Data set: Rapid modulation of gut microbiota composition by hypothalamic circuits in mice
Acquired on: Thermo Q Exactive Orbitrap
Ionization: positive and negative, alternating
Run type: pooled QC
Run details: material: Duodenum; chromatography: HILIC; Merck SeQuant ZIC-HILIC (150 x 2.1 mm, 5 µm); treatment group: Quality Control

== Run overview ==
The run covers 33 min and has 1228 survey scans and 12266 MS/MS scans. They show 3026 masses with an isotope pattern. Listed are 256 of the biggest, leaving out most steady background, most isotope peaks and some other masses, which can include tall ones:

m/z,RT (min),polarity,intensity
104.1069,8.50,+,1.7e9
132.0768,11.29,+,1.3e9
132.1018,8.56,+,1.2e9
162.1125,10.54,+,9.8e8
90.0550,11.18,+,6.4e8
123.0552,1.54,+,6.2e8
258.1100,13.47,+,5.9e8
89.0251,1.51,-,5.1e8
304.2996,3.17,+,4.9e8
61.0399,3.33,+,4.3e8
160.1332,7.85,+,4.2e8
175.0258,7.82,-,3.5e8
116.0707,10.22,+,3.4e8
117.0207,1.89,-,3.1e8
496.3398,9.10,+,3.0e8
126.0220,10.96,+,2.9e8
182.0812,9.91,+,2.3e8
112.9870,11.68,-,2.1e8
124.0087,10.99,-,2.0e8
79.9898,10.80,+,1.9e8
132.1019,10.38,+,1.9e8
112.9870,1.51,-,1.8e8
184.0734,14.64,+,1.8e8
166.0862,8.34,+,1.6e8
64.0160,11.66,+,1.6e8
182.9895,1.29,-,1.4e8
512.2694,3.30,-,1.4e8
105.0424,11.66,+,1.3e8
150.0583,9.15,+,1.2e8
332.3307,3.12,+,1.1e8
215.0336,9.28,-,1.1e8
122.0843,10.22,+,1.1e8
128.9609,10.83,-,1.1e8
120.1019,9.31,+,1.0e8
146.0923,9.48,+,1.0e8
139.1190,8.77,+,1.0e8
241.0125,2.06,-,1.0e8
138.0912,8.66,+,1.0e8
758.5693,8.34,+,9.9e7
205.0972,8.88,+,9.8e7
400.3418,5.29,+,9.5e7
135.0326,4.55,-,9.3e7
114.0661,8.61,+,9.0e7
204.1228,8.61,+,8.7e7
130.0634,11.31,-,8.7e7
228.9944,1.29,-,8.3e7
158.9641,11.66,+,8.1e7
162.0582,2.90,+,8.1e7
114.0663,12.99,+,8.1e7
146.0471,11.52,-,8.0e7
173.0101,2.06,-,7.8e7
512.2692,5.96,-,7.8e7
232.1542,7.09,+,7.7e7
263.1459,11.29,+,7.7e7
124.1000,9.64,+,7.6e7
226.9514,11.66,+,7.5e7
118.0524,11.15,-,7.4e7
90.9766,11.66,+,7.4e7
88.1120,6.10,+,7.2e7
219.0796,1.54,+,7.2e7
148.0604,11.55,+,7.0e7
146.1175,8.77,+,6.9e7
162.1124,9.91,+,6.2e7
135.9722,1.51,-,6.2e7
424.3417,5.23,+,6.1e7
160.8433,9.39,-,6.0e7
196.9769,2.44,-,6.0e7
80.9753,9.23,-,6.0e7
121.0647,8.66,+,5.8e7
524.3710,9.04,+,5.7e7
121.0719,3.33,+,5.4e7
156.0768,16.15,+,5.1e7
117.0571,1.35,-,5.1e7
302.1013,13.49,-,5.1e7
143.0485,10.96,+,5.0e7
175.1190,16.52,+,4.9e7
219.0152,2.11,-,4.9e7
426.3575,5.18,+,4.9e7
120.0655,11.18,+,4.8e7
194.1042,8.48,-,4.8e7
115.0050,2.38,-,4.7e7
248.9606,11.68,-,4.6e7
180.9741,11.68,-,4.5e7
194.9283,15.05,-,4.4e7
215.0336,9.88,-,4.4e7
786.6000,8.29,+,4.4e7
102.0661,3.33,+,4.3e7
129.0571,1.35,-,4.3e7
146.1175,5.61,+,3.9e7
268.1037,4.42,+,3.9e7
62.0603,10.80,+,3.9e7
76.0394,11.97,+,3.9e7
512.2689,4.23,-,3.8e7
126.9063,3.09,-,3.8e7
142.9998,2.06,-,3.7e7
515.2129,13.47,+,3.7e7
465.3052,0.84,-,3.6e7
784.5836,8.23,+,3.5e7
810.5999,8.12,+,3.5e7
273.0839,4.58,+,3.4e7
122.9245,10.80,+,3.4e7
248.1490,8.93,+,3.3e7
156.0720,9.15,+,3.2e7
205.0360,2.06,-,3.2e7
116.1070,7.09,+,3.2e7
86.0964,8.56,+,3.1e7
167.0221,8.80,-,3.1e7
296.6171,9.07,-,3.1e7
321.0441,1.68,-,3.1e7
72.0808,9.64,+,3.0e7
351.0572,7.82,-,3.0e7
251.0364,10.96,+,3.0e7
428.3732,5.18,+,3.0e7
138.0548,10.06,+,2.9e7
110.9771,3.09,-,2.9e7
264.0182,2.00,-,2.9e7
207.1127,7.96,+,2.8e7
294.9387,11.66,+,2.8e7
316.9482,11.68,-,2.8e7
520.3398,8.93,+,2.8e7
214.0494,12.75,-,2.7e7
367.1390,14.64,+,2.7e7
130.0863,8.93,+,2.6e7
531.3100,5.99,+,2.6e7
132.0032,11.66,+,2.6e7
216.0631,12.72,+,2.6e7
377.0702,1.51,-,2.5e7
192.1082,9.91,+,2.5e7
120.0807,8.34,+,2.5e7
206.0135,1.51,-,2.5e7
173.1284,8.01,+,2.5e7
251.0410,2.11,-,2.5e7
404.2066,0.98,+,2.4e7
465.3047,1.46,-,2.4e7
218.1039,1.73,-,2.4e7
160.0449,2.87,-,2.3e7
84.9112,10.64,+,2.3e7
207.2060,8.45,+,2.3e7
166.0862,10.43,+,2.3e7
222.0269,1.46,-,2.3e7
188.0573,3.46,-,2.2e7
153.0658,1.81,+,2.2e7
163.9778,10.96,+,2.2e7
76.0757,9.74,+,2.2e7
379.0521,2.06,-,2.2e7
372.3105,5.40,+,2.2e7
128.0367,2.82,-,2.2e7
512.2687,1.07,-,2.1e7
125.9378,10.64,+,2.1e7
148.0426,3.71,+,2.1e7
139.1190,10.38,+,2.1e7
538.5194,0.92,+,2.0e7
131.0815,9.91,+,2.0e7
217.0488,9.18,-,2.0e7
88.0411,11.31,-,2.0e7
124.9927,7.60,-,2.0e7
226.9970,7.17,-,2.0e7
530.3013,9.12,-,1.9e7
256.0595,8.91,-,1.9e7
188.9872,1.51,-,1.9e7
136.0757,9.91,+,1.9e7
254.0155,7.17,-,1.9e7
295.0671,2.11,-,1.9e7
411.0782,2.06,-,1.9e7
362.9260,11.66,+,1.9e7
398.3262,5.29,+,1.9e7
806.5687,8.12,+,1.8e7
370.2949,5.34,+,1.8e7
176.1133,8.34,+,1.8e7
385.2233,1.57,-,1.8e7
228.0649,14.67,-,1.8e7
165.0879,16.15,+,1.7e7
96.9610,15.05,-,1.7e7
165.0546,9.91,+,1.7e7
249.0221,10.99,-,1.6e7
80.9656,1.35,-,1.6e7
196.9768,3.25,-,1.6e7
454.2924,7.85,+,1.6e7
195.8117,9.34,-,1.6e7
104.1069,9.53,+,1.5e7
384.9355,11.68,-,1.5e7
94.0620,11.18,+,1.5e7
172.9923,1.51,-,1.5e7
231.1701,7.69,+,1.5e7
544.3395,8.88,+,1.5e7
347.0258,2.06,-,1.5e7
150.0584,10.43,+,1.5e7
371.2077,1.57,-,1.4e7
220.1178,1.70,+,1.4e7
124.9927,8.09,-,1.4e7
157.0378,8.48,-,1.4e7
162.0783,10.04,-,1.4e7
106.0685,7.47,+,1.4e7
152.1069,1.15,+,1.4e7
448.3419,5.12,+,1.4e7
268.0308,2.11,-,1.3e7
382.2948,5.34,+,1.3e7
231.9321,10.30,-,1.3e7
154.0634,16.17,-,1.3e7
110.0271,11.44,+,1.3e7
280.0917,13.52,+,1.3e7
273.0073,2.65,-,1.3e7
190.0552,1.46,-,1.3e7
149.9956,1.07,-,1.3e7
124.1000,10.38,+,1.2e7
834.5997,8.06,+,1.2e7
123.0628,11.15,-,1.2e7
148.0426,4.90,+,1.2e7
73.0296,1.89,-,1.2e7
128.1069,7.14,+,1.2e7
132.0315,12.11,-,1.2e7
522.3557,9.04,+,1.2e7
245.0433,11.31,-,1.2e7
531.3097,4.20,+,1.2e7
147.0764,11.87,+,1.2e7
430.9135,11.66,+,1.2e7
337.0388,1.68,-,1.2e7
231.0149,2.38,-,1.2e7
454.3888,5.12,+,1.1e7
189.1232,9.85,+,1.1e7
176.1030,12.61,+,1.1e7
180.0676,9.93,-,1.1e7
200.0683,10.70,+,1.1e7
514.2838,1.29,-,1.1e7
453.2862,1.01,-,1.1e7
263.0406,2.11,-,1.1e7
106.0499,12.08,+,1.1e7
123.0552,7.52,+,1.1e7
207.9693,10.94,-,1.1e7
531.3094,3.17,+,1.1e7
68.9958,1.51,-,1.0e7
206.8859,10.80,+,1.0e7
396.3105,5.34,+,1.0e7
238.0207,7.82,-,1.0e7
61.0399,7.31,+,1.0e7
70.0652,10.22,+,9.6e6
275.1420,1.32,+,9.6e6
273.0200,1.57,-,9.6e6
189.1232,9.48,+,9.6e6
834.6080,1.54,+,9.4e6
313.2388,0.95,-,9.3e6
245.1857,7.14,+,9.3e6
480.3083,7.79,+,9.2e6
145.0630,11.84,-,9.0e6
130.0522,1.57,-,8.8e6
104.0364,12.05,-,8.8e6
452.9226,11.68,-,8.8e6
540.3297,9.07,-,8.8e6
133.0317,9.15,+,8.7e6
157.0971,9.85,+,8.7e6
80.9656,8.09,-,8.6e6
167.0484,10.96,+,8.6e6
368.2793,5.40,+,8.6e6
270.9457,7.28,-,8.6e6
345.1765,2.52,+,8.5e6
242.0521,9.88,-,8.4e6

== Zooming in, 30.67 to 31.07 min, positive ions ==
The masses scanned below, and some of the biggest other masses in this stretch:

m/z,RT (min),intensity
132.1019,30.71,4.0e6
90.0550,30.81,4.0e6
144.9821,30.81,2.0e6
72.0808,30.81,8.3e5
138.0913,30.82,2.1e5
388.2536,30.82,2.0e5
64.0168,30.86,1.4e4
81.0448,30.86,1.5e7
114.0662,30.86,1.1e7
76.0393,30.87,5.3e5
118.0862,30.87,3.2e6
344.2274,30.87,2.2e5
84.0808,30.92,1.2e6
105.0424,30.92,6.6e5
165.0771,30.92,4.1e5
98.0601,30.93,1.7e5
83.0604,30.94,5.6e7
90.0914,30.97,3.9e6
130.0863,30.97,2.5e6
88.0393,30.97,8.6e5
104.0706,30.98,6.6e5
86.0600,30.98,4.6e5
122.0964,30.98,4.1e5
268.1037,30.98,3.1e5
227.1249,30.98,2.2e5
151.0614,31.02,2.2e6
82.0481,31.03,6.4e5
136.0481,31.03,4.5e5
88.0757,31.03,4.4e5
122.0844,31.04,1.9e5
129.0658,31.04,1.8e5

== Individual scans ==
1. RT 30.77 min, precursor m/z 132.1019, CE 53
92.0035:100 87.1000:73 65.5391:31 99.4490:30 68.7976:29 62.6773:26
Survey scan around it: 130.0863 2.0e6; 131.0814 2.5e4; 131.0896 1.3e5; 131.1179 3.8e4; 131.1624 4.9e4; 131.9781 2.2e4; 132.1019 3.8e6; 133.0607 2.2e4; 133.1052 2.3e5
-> Ion formula C6H14NO2+; adduct and structure open. This scan alone may not settle the call. Some main peaks are unassigned, so the spectrum may be mixed.

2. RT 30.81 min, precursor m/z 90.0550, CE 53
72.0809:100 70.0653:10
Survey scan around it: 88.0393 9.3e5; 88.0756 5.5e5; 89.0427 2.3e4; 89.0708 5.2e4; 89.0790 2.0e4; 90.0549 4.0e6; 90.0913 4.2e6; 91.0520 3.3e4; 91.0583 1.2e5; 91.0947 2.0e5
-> Ion formula C3H8NO2+; adduct and structure open. Some main peaks are unassigned, so the spectrum may be mixed. The spectrum may be mixed.

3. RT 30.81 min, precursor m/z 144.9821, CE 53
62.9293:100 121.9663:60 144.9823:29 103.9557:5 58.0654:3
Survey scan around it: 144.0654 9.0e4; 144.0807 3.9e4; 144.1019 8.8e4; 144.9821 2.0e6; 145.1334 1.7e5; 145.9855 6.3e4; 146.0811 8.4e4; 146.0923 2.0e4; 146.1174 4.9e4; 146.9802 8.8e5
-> Reads as inorganic or metal-containing ion. Confidence 0.80.

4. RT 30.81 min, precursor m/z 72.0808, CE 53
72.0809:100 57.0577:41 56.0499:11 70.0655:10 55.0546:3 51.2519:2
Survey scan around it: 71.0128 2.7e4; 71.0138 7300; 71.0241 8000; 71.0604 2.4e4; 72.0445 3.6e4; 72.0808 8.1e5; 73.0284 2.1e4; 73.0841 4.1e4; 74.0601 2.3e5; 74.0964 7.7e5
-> Ion formula C4H10N+; adduct and structure open. Confidence 1.00.
Fragment ions: 55.0546 C4H7+ (NH3 lost); 56.0499 C3H6N+ (CH4 lost); 72.0809 C4H10N+ precursor

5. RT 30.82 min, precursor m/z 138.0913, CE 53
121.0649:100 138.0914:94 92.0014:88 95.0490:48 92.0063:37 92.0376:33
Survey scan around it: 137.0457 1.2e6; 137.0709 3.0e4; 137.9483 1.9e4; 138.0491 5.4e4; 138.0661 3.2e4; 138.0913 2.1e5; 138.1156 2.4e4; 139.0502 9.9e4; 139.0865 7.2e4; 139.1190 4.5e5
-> Ion formula C8H12NO+; adduct and structure open.

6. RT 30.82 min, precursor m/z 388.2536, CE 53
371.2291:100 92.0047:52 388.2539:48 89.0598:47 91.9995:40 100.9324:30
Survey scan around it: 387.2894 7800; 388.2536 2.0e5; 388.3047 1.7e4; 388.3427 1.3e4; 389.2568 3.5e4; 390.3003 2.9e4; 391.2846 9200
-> Tentative composition C16H38NO9+. This scan alone may not settle the call.

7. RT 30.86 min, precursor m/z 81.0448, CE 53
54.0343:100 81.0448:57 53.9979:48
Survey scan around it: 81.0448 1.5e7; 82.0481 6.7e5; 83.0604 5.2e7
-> Ion C4H5N2+, likely [M+H]+ of C4H4N2; structure open. Confidence 0.77.
Candidates for C4H4N2 [M+H]+, with the chance of each: 0.20 Pyrimidine, c1cncnc1; 0.16 Pyrazine, c1cnccn1; 0.08 Pyridazine, c1ccnnc1; 0.56 something else
Fragment ions: 54.0343 C3H4N+ (HCN lost); 81.0448 C4H5N2+ precursor

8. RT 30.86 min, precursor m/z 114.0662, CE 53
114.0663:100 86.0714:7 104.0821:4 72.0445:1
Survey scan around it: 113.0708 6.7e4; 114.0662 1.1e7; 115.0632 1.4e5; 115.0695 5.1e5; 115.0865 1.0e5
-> [M+H]+ of C4H7N3O, probably Creatinine, CN1CC(=O)NC1=N. Confidence 0.71.
Candidates, with the chance of each: 0.71 Creatinine, CN1CC(=O)NC1=N as [M+H]+; 0.05 Creatine, CN(CC(=O)O)C(=N)N as [M+H-H2O]+; 0.24 something else
Fragment ions: 72.0445 C3H6NO+ (CH2N2 lost); 86.0714 C3H8N3+ (CO lost); 114.0663 C4H8N3O+ precursor

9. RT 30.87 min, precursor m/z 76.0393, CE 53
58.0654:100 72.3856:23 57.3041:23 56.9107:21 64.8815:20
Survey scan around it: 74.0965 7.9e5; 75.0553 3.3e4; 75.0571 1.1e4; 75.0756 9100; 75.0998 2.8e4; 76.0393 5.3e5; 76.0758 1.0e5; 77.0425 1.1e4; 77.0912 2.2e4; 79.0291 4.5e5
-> Ion formula C2H6NO2+; adduct and structure open. This scan alone may not settle the call. Some main peaks are unassigned, so the spectrum may be mixed.

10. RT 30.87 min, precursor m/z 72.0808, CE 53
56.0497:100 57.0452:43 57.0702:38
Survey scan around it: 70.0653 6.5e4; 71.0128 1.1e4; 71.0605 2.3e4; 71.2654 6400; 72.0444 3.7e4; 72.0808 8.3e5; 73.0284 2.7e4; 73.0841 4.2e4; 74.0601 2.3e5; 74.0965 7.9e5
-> Ion formula C4H10N+; adduct and structure open. May be an in-source fragment. Confidence 0.97.
Fragment ions: 56.0497 C3H6N+ (CH4 lost)

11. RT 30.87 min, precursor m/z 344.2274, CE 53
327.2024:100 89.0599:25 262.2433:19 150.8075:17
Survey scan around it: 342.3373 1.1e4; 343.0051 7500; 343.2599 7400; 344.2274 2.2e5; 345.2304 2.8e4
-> Tentative composition C14H34NO8+. Confidence 0.52.
Candidates for C14H30O8 [M+NH4]+, with the chance of each: 0.34 heptaethylene glycol, OCCOCCOCCOCCOCCOCCOCCO; 0.66 something else
Fragment ions: 89.0599 C4H9O2+; 327.2024 C14H31O8+ (NH3 lost)

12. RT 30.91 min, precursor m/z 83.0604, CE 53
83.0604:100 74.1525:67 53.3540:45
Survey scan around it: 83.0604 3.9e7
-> Ion formula C4H7N2+; adduct and structure open. This scan alone may not settle the call. Some main peaks are unassigned, so the spectrum may be mixed.

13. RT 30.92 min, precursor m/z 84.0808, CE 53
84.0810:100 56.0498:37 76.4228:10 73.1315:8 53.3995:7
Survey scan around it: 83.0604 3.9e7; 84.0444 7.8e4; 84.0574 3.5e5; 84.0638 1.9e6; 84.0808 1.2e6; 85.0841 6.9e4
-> Ion formula C5H10N+; adduct and structure open. This scan alone may not settle the call. Confidence 0.98. The spectrum may be mixed.
Candidates for C5H11NO [M+H-H2O]+, with the chance of each: 0.18 Isovaleramide, CC(C)CC(N)=O; 0.04 N-Butylformamide, CCCCNC=O; 0.78 something else
Fragment ions: 56.0498 C3H6N+ (C2H4 lost); 84.0810 C5H10N+ precursor

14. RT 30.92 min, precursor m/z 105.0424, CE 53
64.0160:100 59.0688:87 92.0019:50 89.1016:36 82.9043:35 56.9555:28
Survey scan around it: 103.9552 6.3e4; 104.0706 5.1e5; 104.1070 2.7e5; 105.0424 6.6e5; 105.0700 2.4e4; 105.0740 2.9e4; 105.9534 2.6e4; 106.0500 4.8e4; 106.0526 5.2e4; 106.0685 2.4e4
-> Ion formula C4H6N2Na+; adduct and structure open. This ion alone may not settle the call. Some main peaks are unassigned, so the spectrum may be mixed.

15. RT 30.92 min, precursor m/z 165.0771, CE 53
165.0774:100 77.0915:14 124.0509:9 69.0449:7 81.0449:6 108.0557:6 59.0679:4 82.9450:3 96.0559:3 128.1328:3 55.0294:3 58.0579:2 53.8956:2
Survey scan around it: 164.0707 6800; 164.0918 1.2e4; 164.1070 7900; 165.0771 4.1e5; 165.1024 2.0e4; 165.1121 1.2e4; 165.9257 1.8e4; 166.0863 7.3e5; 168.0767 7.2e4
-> Tentative composition C7H9N4O+. Confidence 0.84. Class: Imidazopyrimidines.
Fragment ions: 55.0294 C2H3N2+; 69.0449 C3H5N2+ (C4H4N2O lost); 81.0449 C4H5N2+ (C3H4N2O lost); 96.0559 C4H6N3+ (C3H3NO lost); 108.0557 C5H6N3+ (C2H3NO lost); 124.0509 C5H6N3O+ (C2H3N lost); 165.0774 C7H9N4O+ precursor

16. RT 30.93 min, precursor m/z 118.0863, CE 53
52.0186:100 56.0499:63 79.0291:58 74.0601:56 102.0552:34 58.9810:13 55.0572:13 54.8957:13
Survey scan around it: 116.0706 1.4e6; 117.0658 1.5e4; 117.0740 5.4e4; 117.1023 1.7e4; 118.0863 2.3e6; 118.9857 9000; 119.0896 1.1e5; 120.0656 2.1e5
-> Ion formula C5H12NO2+; adduct and structure open. Confidence 0.99.
Fragment ions: 52.0186 C3H2N+; 56.0499 C3H6N+ (C2H6O2 lost); 74.0601 C3H8NO+ (C2H4O lost); 102.0552 C4H8NO2+ (CH4 lost)

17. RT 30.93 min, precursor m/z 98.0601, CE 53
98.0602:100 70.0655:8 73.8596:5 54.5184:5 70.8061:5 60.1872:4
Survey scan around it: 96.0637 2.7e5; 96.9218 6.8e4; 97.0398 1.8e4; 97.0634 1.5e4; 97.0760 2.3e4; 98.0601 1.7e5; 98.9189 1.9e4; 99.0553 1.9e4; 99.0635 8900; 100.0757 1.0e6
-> Ion formula C5H8NO+; adduct and structure open. This scan alone may not settle the call.

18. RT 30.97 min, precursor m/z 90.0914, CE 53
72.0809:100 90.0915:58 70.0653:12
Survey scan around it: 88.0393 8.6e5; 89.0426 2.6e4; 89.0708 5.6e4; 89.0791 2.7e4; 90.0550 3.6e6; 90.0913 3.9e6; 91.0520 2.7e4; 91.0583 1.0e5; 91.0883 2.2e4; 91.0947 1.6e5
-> [M+H]+ of C4H11NO, probably Dimethylethanolamine, CN(C)CCO. Confidence 0.77.
Candidates for C4H11NO [M+H]+, with the chance of each: 0.77 Dimethylethanolamine, CN(C)CCO; 0.23 something else
Fragment ions: 72.0809 C4H10N+ (H2O lost); 90.0915 C4H12NO+ precursor

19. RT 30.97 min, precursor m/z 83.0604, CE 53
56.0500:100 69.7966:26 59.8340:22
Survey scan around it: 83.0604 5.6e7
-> Tentatively Fomepizole, Cc1cn[nH]c1 (C4H6N2, [M+H]+). This scan alone may not settle the call. Confidence 0.60.
Candidates for C4H6N2 [M+H]+, with the chance of each: 0.60 Fomepizole, Cc1cn[nH]c1; 0.08 4-methylimidazole, Cc1cnc[nH]1; 0.32 something else
Fragment ions: 56.0500 C3H6N+ (HCN lost)

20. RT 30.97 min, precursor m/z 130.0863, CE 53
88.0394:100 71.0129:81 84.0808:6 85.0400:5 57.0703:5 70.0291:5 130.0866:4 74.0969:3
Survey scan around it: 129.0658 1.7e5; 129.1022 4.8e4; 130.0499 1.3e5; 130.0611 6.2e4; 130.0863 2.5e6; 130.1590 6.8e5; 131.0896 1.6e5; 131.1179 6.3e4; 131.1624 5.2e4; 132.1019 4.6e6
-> Ion C6H12NO2+, likely [M+H]+ of C6H11NO2; structure open. Confidence 0.95.
Candidates for C6H11NO2 [M+H]+, with the chance of each: 0.09 CC(C)NC(=O)C=CO (in silico); 0.03 3-propoxyprop-2-enamide, CCCOC=CC(N)=O; 0.03 3-hydroxy-N-propylprop-2-enamide, CCCNC(=O)C=CO; 0.85 something else
Fragment ions: 57.0703 C4H9+ (C2H3NO2 lost); 70.0291 C3H4NO+ (C3H8O lost); 71.0129 C3H3O2+ (C3H9N lost); 84.0808 C5H10N+ (CH2O2 lost); 88.0394 C3H6NO2+ (C3H6 lost); 130.0866 C6H12NO2+ precursor

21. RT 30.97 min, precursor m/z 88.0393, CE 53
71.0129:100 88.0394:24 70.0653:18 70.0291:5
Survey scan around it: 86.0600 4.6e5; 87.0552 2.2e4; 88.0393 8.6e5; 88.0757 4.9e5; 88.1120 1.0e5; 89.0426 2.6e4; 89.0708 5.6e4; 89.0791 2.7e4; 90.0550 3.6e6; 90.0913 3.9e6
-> Ion formula C3H6NO2+; adduct and structure open. Confidence 1.00.
Fragment ions: 70.0291 C3H4NO+ (H2O lost); 71.0129 C3H3O2+ (NH3 lost); 88.0394 C3H6NO2+ precursor

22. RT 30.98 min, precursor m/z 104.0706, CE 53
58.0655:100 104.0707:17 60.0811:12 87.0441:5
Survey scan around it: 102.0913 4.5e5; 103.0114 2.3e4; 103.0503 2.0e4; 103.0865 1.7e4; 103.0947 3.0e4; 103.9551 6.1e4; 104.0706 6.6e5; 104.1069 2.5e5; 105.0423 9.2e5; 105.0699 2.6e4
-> Ion C4H10NO2+, likely [M+H]+ of C4H9NO2; structure open. Confidence 0.98.
Candidates for C4H9NO2 [M+H]+, with the chance of each: 0.14 2-aminobutyric acid, CCC(N)C(=O)O; 0.86 something else
Fragment ions: 58.0655 C3H8N+ (CH2O2 lost); 60.0811 C3H10N+ (CO2 lost); 87.0441 C4H7O2+ (NH3 lost); 104.0707 C4H10NO2+ precursor

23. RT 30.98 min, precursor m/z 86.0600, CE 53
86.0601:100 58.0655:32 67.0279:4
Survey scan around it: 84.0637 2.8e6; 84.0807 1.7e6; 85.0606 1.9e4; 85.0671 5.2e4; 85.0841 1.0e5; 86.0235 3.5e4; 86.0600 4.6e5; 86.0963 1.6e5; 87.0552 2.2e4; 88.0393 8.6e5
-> Ion C4H8NO+, likely [M+H]+ of C4H7NO; structure open. This scan alone may not settle the call. Confidence 0.79.
Fragment ions: 58.0655 C3H8N+ (CO lost); 86.0601 C4H8NO+ precursor

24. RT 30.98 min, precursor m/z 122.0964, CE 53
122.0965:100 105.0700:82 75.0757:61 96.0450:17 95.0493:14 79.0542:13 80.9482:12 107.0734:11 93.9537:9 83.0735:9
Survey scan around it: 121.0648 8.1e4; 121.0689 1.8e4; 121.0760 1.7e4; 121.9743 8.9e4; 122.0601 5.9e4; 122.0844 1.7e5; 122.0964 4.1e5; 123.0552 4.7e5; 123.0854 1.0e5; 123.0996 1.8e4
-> Tentatively Phenethylamine, NCCc1ccccc1 (C8H11N, [M+H]+).

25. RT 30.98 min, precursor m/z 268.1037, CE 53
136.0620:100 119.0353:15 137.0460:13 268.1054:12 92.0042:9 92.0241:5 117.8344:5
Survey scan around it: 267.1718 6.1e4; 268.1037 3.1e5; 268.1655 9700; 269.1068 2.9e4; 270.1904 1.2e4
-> [M+H]+ of C10H13N5O4, probably Adenosine, Nc1ncnc2c1ncn2C1OC(CO)C(O)C1O. Confidence 0.84.
Candidates for C10H13N5O4 [M+H]+, with the chance of each: 0.84 Adenosine, Nc1ncnc2c1ncn2C1OC(CO)C(O)C1O; 0.16 something else
Fragment ions: 92.0241 C4H2N3+; 119.0353 C5H3N4+; 136.0620 C5H6N5+ protonated adenine; 137.0460 C5H5N4O+; 268.1054 C10H14N5O4+ precursor

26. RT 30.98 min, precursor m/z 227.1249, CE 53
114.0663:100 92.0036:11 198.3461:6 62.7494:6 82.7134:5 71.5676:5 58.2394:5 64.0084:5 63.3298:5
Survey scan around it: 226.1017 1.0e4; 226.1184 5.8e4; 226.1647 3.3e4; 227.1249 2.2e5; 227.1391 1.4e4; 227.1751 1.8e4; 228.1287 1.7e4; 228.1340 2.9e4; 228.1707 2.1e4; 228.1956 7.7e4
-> Ion formula C8H15N6O2+; adduct and structure open. This scan alone may not settle the call. Confidence 0.96.
Fragment ions: 114.0663 C4H8N3O+

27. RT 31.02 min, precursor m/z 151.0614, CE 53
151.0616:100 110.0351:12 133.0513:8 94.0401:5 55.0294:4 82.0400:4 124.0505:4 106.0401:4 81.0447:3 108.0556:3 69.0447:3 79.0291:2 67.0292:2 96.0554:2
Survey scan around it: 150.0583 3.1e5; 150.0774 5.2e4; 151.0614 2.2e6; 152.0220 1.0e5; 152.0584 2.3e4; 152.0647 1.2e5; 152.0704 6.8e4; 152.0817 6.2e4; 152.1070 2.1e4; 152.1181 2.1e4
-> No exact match. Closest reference: Hypoxanthine, O=c1[nH]cnc2[nH]cnc12 ([M+H]+ 137.0458), shifted by +14.0157 (+CH2). (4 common, 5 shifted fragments) That gives C6H6N4O ([M+H]+). The link is tentative.
Fragment ions: 55.0294 C2H3N2+ (C4H4N2O lost); 67.0292 C3H3N2+ (C3H4N2O lost); 69.0447 C3H5N2+ (C3H2N2O lost); 79.0291 C4H3N2+ (C2H4N2O lost); 81.0447 C4H5N2+ (C2H2N2O lost); 82.0400 C3H4N3+ (C3H3NO lost); 94.0401 C4H4N3+ (C2H3NO lost); 96.0554 C4H6N3+ (C2HNO lost); 106.0401 C5H4N3+ (CH3NO lost); 108.0556 C5H6N3+ (HNCO lost); 110.0351 C4H4N3O+ (C2H3N lost); 124.0505 C5H6N3O+ (HCN lost); 133.0513 C6H5N4+ (H2O lost); 151.0616 C6H7N4O+ precursor

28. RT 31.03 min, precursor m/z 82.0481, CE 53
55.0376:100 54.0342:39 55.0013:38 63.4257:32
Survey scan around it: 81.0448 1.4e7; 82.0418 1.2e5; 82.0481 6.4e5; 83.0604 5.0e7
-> Ion formula C4H5N2+; adduct and structure open. The selected precursor is its M+1 isotope peak.

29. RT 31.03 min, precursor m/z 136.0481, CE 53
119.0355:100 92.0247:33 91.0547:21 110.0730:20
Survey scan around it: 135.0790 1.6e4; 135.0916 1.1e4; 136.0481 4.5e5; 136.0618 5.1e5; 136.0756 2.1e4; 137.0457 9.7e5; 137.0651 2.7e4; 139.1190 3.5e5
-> Ion formula C4H7N3NaO+; adduct and structure open. This ion alone may not settle the call. The spectrum may be mixed.

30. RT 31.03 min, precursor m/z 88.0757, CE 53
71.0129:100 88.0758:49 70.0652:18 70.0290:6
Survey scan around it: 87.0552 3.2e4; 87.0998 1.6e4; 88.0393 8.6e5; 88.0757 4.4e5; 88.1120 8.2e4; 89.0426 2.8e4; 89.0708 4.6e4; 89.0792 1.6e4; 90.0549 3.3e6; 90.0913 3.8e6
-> Ion formula C4H10NO+; adduct and structure open. This scan alone may not settle the call. Some main peaks are unassigned, so the spectrum may be mixed. The spectrum may be mixed.

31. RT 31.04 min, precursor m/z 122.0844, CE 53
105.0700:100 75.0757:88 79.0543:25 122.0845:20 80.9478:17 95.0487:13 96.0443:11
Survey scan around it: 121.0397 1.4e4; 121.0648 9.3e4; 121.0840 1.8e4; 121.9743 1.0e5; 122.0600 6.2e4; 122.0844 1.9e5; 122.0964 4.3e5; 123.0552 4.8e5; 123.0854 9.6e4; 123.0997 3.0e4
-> By mass alone: 79.0543 C6H7+. No formula scored well. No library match. The spectrum may be mixed.

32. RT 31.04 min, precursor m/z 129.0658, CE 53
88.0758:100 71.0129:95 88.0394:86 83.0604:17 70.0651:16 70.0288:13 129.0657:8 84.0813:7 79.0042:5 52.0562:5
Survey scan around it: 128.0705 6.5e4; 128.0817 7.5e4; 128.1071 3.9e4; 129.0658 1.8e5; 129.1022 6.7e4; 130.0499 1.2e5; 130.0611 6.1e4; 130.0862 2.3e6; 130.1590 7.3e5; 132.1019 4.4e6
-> Ion formula C5H9N2O2+; adduct and structure open. Confidence 1.00.
Fragment ions: 70.0288 C3H4NO+ (C2H5NO lost); 70.0651 C4H8N+ (CHNO2 lost); 71.0129 C3H3O2+ (C2H6N2 lost); 83.0604 C4H7N2+ (CH2O2 lost); 88.0394 C3H6NO2+ (C2H3N lost); 129.0657 C5H9N2O2+ precursor

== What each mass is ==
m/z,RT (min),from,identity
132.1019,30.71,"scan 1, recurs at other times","probably C6H14NO2+ (the spectrum may be mixed) (perhaps background, or a peak's tail)"
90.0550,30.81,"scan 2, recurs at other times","probably C3H8NO2+ (the spectrum may be mixed) (perhaps background, or a peak's tail)"
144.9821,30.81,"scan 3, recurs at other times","probably an inorganic or metal-containing ion (perhaps background, or a peak's tail)"
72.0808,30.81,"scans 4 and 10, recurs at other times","C4H10N+ (perhaps background, or a peak's tail)"
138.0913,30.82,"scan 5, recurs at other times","probably C8H12NO+ (perhaps background, or a peak's tail)"
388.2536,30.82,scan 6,tentatively C16H38NO9+
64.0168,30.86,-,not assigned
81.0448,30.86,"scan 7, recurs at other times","probably C4H4N2 [M+H]+ (perhaps background, or a peak's tail)"
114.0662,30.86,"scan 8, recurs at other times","likely Creatinine, C4H7N3O [M+H]+ (perhaps background, or a peak's tail)"
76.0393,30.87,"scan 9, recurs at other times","probably C2H6NO2+ (the spectrum may be mixed) (perhaps background, or a peak's tail)"
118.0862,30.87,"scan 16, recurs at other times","C5H12NO2+ (perhaps background, or a peak's tail)"
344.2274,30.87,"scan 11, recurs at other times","tentatively C14H34NO8+ (perhaps background, or a peak's tail)"
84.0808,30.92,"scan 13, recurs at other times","probably C5H10N+ (the spectrum may be mixed) (perhaps background, or a peak's tail)"
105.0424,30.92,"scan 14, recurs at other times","probably C4H6N2Na+ (the spectrum may be mixed) (perhaps background, or a peak's tail)"
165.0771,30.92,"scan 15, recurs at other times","tentatively C7H9N4O+ (perhaps background, or a peak's tail)"
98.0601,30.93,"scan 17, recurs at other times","probably C5H8NO+ (perhaps background, or a peak's tail)"
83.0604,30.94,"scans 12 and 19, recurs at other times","tentatively Fomepizole, C4H6N2 [M+H]+ (perhaps background, or a peak's tail)"
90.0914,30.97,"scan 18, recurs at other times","likely Dimethylethanolamine, C4H11NO [M+H]+ (perhaps background, or a peak's tail)"
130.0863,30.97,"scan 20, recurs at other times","probably C6H11NO2 [M+H]+ (perhaps background, or a peak's tail)"
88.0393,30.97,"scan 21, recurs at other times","C3H6NO2+ (perhaps background, or a peak's tail)"
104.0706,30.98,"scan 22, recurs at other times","probably C4H9NO2 [M+H]+ (perhaps background, or a peak's tail)"
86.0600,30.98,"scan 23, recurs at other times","probably C4H7NO [M+H]+ (perhaps background, or a peak's tail)"
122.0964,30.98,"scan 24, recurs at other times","tentatively Phenethylamine, C8H11N [M+H]+ (perhaps background, or a peak's tail)"
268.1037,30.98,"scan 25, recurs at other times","likely Adenosine, C10H13N5O4 [M+H]+ (perhaps background, or a peak's tail)"
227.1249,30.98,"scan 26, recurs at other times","probably C8H15N6O2+ (perhaps background, or a peak's tail)"
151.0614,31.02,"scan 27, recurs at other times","probably C6H6N4O [M+H]+ (perhaps background, or a peak's tail)"
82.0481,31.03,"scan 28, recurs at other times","perhaps an isotope peak of C4H5N2+ (perhaps background, or a peak's tail)"
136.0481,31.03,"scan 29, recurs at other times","probably C4H7N3NaO+ (the spectrum may be mixed) (perhaps background, or a peak's tail)"
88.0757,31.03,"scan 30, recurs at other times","probably C4H10NO+ (the spectrum may be mixed) (perhaps background, or a peak's tail)"
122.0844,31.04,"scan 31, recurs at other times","not assigned (perhaps background, or a peak's tail)"
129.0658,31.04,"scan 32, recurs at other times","C5H9N2O2+ (perhaps background, or a peak's tail)"